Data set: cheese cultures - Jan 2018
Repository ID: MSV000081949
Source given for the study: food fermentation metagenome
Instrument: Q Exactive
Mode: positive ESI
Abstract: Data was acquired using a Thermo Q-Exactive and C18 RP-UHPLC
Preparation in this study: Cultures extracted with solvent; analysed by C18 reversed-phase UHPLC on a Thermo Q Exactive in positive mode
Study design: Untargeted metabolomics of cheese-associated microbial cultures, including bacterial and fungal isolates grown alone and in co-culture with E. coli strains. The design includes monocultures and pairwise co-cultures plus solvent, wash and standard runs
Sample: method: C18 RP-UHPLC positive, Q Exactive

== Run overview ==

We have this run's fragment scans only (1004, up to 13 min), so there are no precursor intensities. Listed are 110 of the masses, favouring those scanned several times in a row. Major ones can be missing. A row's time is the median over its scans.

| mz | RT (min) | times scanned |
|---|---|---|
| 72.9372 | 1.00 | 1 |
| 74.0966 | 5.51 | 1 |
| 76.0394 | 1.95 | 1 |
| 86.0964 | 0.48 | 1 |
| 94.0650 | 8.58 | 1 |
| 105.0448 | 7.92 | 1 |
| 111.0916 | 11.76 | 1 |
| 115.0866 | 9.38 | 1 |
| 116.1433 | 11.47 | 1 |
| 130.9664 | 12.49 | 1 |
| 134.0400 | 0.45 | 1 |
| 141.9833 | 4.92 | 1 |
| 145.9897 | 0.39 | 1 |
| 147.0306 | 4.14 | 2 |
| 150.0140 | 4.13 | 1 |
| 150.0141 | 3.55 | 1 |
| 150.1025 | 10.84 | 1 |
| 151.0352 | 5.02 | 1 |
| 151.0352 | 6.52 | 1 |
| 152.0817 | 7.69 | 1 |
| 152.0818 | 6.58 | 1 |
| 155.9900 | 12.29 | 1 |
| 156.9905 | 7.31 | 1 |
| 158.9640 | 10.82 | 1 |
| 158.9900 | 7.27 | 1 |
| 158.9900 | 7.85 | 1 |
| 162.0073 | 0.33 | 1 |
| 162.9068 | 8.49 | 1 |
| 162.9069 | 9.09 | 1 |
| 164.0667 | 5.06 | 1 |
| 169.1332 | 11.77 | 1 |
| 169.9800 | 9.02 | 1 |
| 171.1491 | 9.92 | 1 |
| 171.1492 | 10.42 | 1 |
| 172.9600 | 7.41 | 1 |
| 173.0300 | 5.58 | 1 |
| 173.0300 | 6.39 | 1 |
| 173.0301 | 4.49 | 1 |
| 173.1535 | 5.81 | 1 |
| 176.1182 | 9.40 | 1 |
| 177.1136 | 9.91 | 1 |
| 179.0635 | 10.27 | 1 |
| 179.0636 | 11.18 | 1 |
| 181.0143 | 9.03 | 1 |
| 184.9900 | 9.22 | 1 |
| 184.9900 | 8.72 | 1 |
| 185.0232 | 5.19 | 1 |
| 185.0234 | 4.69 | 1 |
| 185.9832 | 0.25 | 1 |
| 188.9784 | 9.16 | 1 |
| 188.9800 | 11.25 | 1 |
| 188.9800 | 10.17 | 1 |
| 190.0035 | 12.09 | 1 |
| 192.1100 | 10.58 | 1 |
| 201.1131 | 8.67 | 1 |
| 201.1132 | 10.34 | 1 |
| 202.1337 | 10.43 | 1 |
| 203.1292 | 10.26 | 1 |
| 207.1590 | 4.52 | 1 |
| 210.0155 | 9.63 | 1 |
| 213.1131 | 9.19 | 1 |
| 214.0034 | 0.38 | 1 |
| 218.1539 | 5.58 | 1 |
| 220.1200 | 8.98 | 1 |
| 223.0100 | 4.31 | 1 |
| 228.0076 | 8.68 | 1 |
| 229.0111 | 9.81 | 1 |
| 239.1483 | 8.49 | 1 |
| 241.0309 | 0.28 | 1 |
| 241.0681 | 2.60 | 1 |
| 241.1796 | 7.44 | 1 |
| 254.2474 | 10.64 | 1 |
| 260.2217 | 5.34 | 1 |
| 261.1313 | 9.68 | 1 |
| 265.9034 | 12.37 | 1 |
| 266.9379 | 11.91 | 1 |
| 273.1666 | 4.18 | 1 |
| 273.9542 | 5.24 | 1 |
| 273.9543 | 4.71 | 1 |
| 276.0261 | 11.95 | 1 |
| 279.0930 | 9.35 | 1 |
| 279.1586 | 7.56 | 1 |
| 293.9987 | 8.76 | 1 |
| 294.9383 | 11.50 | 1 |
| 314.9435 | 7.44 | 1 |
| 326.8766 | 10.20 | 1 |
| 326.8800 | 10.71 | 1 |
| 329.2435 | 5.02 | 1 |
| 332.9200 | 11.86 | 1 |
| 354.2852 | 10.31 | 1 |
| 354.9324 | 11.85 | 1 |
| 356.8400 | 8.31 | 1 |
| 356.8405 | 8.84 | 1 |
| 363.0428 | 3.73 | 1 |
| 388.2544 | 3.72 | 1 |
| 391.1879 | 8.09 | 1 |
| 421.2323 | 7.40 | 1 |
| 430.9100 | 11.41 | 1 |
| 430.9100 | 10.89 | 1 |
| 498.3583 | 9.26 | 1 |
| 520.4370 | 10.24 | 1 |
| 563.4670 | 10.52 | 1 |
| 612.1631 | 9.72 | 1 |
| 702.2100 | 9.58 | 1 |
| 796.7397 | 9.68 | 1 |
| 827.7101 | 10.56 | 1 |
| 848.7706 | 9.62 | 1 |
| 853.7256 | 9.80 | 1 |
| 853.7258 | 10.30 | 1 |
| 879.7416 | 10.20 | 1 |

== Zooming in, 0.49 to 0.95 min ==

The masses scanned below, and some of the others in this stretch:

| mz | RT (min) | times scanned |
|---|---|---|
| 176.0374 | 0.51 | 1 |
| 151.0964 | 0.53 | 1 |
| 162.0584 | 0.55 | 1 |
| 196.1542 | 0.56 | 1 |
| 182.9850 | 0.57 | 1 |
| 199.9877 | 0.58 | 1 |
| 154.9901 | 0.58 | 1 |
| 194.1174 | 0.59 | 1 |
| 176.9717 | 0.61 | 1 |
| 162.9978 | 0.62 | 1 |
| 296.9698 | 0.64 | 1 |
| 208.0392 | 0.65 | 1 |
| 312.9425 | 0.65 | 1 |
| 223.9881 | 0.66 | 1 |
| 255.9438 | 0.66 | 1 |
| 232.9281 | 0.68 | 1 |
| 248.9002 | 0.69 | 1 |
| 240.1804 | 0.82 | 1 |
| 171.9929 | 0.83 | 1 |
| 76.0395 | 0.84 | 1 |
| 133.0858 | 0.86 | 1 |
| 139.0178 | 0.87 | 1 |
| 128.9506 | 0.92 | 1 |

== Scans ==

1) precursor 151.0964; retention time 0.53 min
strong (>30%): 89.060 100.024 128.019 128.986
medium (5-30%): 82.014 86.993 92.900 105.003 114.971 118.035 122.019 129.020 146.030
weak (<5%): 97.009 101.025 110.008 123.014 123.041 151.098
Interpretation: The ion is C6H15O4+. Some main peaks are unassigned, so the spectrum may be mixed.

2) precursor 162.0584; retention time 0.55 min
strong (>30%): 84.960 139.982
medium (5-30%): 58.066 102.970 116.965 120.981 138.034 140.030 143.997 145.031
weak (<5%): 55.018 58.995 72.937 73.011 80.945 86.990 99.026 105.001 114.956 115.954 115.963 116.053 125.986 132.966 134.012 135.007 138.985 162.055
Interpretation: Ion formula probably C6H12NO2S+. A better scan would help confirm this. Some main peaks are unassigned, so the spectrum may be mixed.

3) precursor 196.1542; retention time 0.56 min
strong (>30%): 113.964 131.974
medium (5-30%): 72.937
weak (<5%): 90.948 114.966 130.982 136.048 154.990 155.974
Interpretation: Reads as inorganic or metal-containing ion.

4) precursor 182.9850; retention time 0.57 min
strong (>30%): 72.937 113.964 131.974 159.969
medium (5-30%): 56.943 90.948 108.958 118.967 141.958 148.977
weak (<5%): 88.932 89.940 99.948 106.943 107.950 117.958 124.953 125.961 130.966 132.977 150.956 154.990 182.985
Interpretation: Reads as inorganic or metal-containing ion.

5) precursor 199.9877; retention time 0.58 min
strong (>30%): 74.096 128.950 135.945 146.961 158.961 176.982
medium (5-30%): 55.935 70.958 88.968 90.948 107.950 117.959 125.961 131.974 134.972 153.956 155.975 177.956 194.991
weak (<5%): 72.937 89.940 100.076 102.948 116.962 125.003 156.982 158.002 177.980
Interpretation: Reads as inorganic or metal-containing ion.

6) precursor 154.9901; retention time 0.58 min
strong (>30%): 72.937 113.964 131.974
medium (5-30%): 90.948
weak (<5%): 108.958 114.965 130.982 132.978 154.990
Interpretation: Reads as inorganic or metal-containing ion.

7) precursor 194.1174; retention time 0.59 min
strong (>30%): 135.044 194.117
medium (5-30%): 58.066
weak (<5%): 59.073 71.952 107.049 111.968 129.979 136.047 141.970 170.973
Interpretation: C11H16NO2+; most likely C11H16NO2 as [M]+. No structure assigned.
Ranked candidates for C11H16NO2 [M]+: (4-carboxyphenyl)methyl-trimethylazanium, C[N+](C)(C)Cc1ccc(C(=O)O)cc1 (57%); (3-carboxyphenyl)methyl-trimethylazanium, C[N+](C)(C)Cc1cccc(C(=O)O)c1 (6%); other (37%)
Peaks: 58.066 = C3H8N+ loss of C8H8O2; 135.044 = C8H7O2+ loss of C3H9N; 194.117 = precursor

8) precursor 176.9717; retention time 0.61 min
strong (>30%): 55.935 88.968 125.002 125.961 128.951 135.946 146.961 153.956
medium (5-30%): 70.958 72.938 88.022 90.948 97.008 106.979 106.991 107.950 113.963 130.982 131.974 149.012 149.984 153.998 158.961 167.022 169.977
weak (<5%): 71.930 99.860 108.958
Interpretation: Reads as inorganic or metal-containing ion.

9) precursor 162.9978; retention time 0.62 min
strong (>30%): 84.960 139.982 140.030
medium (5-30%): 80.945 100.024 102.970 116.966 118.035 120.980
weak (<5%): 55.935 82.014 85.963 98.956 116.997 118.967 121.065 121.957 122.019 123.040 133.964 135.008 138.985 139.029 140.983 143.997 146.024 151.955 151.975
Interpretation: Reads as inorganic or metal-containing ion.

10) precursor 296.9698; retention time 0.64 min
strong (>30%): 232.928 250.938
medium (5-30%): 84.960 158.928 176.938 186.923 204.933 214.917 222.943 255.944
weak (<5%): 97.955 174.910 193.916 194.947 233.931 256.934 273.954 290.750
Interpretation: Reads as inorganic or metal-containing ion.

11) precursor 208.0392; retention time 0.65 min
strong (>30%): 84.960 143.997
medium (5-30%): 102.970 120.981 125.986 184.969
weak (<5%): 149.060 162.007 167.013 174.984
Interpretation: Reads as calcium adduct ion (CaC7H10N3O2+).

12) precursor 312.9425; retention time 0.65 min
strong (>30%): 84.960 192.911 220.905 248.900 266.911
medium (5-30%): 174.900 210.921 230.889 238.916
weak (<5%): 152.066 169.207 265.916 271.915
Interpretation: Reads as inorganic or metal-containing ion.

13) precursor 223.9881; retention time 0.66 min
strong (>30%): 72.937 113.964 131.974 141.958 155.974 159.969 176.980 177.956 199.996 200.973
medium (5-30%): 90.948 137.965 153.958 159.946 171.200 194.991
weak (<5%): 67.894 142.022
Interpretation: Reads as inorganic or metal-containing ion.

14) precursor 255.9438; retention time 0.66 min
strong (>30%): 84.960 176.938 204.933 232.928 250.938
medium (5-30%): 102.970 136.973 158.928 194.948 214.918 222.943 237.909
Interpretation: Reads as inorganic or metal-containing ion.

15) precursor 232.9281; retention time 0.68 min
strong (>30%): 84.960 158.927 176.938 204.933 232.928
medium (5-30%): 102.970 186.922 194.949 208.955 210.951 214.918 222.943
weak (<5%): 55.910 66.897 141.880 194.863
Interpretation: Reads as inorganic or metal-containing ion.

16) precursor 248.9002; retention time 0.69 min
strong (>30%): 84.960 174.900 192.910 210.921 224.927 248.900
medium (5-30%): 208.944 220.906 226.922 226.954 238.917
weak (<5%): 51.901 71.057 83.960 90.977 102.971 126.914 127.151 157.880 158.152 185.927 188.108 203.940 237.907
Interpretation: Reads as inorganic or metal-containing ion.

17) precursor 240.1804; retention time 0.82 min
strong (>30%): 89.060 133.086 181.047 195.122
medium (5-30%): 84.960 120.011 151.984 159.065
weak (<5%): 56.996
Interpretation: [M+NH4]+ of C10H22O5; best candidate, uncertain: 3,6,9,12-Tetraoxatetradecan-1-ol, CCOCCOCCOCCOCCO. Class: Organooxygen compounds.
Ranked candidates for C10H22O5 [M+NH4]+: 3,6,9,12-Tetraoxatetradecan-1-ol, CCOCCOCCOCCOCCO (63%); other (37%)
Peaks: 56.996 = C2HO2+; 89.060 = C4H9O2+; 195.122 = C8H19O5+ loss of C2H7N

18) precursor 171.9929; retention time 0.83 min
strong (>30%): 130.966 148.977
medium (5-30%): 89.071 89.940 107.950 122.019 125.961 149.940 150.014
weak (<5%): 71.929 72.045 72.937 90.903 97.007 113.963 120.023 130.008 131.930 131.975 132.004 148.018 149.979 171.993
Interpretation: Reads as inorganic or metal-containing ion.

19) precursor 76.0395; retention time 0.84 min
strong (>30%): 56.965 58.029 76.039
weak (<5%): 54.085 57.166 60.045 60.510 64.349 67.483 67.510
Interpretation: The ion is C2H6NO2+.

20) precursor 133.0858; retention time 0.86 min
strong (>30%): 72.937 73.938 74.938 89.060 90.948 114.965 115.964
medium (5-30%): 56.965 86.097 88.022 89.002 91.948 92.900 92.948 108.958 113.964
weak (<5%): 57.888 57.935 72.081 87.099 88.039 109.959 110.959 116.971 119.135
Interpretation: No formula scored well. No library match.

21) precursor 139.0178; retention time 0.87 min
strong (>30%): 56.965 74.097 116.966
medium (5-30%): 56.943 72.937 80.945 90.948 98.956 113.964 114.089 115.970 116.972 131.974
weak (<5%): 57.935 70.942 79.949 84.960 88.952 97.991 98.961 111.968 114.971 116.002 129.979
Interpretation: Reads as inorganic or metal-containing ion.

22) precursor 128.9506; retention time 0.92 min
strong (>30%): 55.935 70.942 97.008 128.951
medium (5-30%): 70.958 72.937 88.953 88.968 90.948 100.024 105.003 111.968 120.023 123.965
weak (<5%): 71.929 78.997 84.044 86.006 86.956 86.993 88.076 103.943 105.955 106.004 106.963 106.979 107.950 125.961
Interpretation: Reads as inorganic or metal-containing ion.

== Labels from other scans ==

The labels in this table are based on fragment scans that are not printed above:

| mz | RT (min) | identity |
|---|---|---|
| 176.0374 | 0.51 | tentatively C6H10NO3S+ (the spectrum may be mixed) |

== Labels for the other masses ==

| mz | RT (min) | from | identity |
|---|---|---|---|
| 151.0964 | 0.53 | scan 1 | probably C6H15O4+ (the spectrum may be mixed) |
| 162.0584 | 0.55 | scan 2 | tentatively C6H12NO2S+ (the spectrum may be mixed) |
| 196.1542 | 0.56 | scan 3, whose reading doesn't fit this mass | unknown |
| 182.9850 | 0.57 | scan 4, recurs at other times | probably an inorganic or metal-containing ion (perhaps background, or a peak's tail) |
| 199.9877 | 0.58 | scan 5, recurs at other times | probably an inorganic or metal-containing ion (perhaps background, or a peak's tail) |
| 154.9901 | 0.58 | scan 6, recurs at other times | probably an inorganic or metal-containing ion (perhaps background, or a peak's tail) |
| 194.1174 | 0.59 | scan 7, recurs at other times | probably C11H16NO2 [M]+ (perhaps background, or a peak's tail) |
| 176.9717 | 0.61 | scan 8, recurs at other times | probably an inorganic or metal-containing ion (perhaps background, or a peak's tail) |
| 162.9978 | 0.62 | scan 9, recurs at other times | probably an inorganic or metal-containing ion (perhaps background, or a peak's tail) |
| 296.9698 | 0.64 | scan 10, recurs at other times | probably an inorganic or metal-containing ion (perhaps background, or a peak's tail) |
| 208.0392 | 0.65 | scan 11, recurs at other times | probably a calcium adduct ion (perhaps background, or a peak's tail) |
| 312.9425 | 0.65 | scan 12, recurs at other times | probably an inorganic or metal-containing ion (perhaps background, or a peak's tail) |
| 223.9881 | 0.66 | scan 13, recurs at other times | probably an inorganic or metal-containing ion (perhaps background, or a peak's tail) |
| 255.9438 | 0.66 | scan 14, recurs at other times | probably an inorganic or metal-containing ion (perhaps background, or a peak's tail) |
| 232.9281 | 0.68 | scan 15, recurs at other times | probably an inorganic or metal-containing ion (perhaps background, or a peak's tail) |
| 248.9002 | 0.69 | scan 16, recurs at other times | probably an inorganic or metal-containing ion (perhaps background, or a peak's tail) |
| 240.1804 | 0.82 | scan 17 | tentatively 3,6,9,12-Tetraoxatetradecan-1-ol, C10H22O5 [M+NH4]+, usually a lab contaminant |
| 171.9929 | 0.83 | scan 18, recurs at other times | probably an inorganic or metal-containing ion (perhaps background, or a peak's tail) |
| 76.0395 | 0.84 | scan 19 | probably C2H6NO2+ |
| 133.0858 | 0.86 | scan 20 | unknown |
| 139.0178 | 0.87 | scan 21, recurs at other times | probably an inorganic or metal-containing ion (perhaps background, or a peak's tail) |
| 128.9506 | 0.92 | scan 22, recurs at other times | probably an inorganic or metal-containing ion (perhaps background, or a peak's tail) |